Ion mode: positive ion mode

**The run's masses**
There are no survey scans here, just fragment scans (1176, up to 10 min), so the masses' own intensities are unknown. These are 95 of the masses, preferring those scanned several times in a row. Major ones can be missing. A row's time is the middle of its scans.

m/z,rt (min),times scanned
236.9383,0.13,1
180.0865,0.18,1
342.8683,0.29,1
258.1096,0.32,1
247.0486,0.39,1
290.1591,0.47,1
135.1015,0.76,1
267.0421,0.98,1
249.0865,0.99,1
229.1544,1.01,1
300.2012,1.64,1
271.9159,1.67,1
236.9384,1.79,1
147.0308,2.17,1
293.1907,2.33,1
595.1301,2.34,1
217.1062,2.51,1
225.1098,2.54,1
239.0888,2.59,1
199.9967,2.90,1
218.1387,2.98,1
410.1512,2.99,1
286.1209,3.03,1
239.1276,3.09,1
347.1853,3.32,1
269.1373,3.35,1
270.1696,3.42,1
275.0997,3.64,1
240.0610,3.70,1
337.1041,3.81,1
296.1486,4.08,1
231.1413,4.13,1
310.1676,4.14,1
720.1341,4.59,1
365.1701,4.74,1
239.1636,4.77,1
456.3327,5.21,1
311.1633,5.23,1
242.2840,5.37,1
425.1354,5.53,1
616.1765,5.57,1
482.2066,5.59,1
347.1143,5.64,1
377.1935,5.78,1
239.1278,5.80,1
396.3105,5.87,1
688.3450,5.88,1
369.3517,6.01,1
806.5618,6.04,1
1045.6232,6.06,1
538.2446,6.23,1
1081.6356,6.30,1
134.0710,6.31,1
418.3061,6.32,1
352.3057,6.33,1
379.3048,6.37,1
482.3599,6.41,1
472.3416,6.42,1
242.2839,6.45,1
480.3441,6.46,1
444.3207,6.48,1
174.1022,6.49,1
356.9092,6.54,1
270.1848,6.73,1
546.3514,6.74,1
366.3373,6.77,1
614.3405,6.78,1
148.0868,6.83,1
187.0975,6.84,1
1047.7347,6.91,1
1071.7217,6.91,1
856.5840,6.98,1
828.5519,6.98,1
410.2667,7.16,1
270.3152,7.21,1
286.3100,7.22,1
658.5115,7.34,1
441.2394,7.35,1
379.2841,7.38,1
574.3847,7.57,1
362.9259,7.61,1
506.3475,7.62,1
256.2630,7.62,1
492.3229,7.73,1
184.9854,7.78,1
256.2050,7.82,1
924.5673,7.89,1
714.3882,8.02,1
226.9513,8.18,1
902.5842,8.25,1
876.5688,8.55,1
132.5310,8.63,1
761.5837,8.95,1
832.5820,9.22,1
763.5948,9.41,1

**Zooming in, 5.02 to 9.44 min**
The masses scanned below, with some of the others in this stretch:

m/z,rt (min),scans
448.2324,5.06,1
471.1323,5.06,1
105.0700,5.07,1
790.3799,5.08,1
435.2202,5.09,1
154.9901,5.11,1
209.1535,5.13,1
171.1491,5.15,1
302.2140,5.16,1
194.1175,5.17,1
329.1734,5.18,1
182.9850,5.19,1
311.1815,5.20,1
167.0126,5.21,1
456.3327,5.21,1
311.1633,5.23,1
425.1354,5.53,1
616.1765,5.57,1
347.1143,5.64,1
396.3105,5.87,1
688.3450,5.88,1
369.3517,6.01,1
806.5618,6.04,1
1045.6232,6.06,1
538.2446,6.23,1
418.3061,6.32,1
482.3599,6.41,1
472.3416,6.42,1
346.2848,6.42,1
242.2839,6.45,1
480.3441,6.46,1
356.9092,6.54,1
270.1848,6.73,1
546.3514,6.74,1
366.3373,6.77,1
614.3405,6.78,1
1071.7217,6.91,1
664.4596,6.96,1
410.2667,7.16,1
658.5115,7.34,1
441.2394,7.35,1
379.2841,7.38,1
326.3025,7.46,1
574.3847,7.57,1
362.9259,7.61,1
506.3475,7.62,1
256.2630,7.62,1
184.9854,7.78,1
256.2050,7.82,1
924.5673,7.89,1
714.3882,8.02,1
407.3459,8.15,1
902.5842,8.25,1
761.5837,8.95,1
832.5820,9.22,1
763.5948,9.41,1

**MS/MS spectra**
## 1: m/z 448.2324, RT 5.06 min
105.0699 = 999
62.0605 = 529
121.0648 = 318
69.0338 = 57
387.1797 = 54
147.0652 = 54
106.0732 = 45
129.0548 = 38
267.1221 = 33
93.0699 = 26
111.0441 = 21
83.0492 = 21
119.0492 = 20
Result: Formula candidates: C24H34NO7+ 0.88. Under C24H34NO7+: peaks explained: 387.1797 C22H27O6+, 147.0652 C6H11O4+, 121.0648 C8H9O+, 105.0699 C8H9+, 69.0338 C4H5O+. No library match.

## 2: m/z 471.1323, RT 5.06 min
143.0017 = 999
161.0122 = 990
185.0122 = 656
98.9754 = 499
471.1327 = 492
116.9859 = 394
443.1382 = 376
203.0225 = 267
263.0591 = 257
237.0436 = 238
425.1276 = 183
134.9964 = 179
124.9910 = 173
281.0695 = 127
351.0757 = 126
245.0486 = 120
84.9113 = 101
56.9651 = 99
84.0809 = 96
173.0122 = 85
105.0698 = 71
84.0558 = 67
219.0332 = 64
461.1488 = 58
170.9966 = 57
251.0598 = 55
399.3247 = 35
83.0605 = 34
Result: Neutral losses: CO to 443.1382, CH2O2 to 425.1276. Formula candidates: C21H29O8P2+ 0.54. If right, neutral C21H28O8P2, [M+H]+. Under C21H29O8P2+: peaks explained: 443.1382 C20H29O7P2+, 425.1276 C20H27O6P2+, 351.0757 C13H21O7P2+, 281.0695 C10H19O5P2+, 263.0591 C10H17O4P2+, 251.0598 C9H17O4P2+, 245.0486 C10H15O3P2+, 237.0436 C8H15O4P2+, 219.0332 C8H13O3P2+, 203.0225 C4H13O5P2+, 185.0122 C4H11O4P2+, 173.0122 C3H11O4P2+, 170.9966 C3H9O4P2+, 161.0122 C2H11O4P2+, 143.0017 C2H9O3P2+, 116.9859 H7O3P2+, 105.0698 C8H9+. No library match.

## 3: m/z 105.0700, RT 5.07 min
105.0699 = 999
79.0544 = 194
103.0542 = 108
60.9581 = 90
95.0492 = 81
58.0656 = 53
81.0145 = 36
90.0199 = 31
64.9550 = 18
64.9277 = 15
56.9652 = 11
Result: The ion is C8H9+.

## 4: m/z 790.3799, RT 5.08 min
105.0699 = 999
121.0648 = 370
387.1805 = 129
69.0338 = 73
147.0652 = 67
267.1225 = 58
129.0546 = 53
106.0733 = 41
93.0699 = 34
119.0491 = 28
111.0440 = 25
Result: C44H56NO12+; most likely C22H26O6 as [2M+NH4]+. No structure assigned. Another ion of the same compound would help confirm this. (p = 0.70).
Peak formulas, by exact mass:
- 69.0338 = C4H5O+
- 105.0699 = C8H9+
- 121.0648 = C8H9O+
- 129.0546 = C6H9O3+
- 147.0652 = C6H11O4+
- 267.1225 = C14H19O5+
- 387.1805 = C22H27O6+

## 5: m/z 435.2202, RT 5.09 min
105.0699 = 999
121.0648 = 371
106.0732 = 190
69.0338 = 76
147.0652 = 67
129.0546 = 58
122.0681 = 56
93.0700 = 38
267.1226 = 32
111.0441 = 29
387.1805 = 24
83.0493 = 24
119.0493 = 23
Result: Small ions: 147.0652 C6H11O4+, 129.0546 C6H9O3+, 121.0648 C8H9O+, 105.0699 C8H9+, 69.0338 C4H5O+. Formula: undetermined. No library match.

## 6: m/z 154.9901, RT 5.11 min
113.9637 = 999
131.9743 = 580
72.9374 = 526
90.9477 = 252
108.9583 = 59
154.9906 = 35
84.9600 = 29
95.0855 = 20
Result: Likely inorganic or metal-containing ion. (p = 0.80)

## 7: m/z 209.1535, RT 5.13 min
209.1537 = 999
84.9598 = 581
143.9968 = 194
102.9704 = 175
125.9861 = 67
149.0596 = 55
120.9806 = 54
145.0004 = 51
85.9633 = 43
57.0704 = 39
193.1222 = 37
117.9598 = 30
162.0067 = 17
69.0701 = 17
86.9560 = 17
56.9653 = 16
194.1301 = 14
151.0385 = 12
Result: The ion is C13H21O2+. Another ion of the same compound would help confirm this.

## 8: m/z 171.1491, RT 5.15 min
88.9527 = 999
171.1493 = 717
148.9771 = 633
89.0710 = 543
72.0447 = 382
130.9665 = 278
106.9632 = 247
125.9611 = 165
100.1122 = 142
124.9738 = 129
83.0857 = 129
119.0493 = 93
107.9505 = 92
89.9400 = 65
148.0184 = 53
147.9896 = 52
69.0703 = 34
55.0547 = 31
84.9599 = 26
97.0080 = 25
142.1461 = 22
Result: C9H19N2O+; most likely C9H18N2O as [M+H]+. No structure assigned. Some main peaks are unassigned, so the spectrum may be mixed.

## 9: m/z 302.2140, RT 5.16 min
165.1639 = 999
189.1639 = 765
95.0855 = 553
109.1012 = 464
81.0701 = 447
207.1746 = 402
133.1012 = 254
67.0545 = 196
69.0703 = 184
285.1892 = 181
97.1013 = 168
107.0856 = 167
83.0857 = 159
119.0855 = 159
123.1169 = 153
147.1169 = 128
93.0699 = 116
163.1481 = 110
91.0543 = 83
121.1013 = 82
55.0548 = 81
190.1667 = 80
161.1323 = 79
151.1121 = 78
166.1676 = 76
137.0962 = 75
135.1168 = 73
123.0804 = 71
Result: Ion formula probably C16H32NO2S+. (p = 0.81).
Peak formulas, by exact mass:
- 55.0548 = C4H7+
- 67.0545 = C5H7+
- 69.0703 = C5H9+
- 81.0701 = C6H9+
- 83.0857 = C6H11+
- 91.0543 = C7H7+
- 93.0699 = C7H9+
- 95.0855 = C7H11+
- 97.1013 = C7H13+
- 107.0856 = C8H11+
- 109.1012 = C8H13+
- 119.0855 = C9H11+
- 121.1013 = C9H13+
- 123.0804 = C8H11O+
- 123.1169 = C9H15+
- 133.1012 = C10H13+
- 135.1168 = C10H15+
- 137.0962 = C9H13O+
- 147.1169 = C11H15+
- 151.1121 = C10H15O+
- 161.1323 = C12H17+
- 163.1481 = C12H19+
- 165.1639 = C12H21+
- 189.1639 = C14H21+
- 207.1746 = C14H23O+
- 285.1892 = C16H29O2S+ (NH3 lost)

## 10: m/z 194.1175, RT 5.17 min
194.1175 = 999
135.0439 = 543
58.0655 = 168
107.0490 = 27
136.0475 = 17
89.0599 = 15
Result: [M]+ of C11H16NO2; best candidate, uncertain: (4-carboxyphenyl)methyl-trimethylazanium, C[N+](C)(C)Cc1ccc(C(=O)O)cc1. (p = 0.58).
Possible structures for C11H16NO2 [M]+ (probability):
- (4-carboxyphenyl)methyl-trimethylazanium, C[N+](C)(C)Cc1ccc(C(=O)O)cc1 (0.58)
- (3-carboxyphenyl)methyl-trimethylazanium, C[N+](C)(C)Cc1cccc(C(=O)O)c1 (0.06)
- none of these (0.36)
Peak formulas, by exact mass:
- 58.0655 = C3H8N+
- 107.0490 = C7H7O+ (C4H9NO lost)
- 135.0439 = C8H7O2+ (C3H9N lost)
- 194.1175 = C11H16NO2+ (precursor)

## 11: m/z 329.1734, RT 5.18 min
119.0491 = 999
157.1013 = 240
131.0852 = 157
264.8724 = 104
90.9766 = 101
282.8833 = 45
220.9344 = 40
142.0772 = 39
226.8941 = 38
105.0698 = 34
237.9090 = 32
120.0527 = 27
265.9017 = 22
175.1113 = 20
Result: Ion formula probably C20H25O4+. (p = 0.76).
Peak formulas, by exact mass:
- 119.0491 = C8H7O+
- 131.0852 = C10H11+
- 157.1013 = C12H13+

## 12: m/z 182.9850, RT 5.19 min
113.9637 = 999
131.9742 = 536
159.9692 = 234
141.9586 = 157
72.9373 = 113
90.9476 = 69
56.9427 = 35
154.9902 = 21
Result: Likely inorganic or metal-containing ion. (p = 0.80)

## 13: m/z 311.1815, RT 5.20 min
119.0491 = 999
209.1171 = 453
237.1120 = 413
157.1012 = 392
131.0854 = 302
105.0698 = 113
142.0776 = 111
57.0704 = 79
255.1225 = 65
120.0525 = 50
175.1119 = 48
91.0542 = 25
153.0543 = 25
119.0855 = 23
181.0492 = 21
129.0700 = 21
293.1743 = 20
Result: Small ions: 157.1012 C12H13+, 131.0854 C10H11+, 105.0698 C8H9+, 57.0704 C4H9+. Formula: undetermined. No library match.

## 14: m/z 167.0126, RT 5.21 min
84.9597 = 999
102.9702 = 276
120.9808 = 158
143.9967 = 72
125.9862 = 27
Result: Likely inorganic or metal-containing ion. (p = 0.80)

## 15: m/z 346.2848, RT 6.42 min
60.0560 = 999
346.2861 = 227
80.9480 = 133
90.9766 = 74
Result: Formula candidates: C21H36N3O+ 0.46. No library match.

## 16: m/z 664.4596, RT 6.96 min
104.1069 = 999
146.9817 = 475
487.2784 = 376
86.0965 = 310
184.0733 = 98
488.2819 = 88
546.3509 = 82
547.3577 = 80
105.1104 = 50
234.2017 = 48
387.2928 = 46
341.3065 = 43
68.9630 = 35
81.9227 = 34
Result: Ion formula probably C34H66NO11+. The call may need more than this one scan. (p = 0.61)

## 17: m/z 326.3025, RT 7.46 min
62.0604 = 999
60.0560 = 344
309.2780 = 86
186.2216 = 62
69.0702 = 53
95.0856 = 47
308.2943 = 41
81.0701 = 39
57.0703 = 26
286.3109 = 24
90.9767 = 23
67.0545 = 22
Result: Small ions: 69.0702 C5H9+, 62.0604 C2H8NO+. Formula: undetermined. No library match.

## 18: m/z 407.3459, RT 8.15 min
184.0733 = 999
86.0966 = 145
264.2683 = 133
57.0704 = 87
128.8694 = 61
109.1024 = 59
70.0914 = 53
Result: Small ions: 86.0966 C5H12N+, 57.0704 C4H9+. Formula: undetermined. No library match.

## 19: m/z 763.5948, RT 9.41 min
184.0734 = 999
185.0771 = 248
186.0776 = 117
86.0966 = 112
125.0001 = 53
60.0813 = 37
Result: Ion formula probably C41H84N2O8P+. (p = 0.68).
Peak formulas, by exact mass:
- 86.0966 = C5H12N+
- 125.0001 = C2H6O4P+
- 184.0734 = C5H15NO4P+

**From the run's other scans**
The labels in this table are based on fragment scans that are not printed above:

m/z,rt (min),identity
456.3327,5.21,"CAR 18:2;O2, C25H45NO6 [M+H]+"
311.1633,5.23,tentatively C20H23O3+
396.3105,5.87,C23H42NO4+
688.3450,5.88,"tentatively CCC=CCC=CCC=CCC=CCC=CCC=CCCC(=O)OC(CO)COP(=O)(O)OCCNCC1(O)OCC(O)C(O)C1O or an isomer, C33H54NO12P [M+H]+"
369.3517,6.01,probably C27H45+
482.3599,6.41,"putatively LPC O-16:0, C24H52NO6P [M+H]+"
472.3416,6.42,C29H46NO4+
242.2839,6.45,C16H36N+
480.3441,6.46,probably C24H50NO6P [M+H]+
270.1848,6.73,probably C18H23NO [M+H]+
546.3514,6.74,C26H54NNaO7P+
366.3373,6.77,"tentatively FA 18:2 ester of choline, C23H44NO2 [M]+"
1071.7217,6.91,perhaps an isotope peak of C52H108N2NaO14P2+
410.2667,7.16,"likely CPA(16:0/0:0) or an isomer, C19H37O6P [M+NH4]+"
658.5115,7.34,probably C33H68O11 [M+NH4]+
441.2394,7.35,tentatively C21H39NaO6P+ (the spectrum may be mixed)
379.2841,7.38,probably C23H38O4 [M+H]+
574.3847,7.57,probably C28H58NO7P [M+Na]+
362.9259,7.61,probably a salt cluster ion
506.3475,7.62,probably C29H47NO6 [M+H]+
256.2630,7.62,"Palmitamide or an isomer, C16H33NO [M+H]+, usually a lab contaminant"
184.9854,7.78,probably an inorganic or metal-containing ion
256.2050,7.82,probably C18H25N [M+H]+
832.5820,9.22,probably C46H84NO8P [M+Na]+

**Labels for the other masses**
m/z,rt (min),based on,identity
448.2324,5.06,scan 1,unlabelled
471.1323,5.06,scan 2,unlabelled
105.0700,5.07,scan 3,probably C8H9+
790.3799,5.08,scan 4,probably C22H26O6 [2M+NH4]+
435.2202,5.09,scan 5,unlabelled
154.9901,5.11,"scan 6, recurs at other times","probably an inorganic or metal-containing ion (perhaps background, or a peak's tail)"
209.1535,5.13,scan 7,probably C13H21O2+
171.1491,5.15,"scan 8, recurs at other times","probably C9H18N2O [M+H]+ (the spectrum may be mixed) (perhaps background, or a peak's tail)"
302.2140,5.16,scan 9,tentatively C16H32NO2S+
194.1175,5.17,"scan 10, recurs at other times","tentatively (4-carboxyphenyl)methyl-trimethylazanium, C11H16NO2 [M]+, usually a lab contaminant (perhaps background, or a peak's tail)"
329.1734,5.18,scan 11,tentatively C20H25O4+
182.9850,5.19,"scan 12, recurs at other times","probably an inorganic or metal-containing ion (perhaps background, or a peak's tail)"
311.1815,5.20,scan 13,unlabelled
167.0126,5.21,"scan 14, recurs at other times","probably an inorganic or metal-containing ion (perhaps background, or a peak's tail)"
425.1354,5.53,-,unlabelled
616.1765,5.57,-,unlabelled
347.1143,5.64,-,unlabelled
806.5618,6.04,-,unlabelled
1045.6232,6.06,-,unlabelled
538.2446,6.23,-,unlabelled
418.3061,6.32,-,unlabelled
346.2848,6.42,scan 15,unlabelled
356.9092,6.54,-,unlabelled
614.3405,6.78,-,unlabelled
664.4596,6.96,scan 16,tentatively C34H66NO11+
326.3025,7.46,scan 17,unlabelled
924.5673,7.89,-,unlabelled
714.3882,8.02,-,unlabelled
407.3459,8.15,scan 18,unlabelled
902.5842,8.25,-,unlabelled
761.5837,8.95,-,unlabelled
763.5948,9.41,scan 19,tentatively C41H84N2O8P+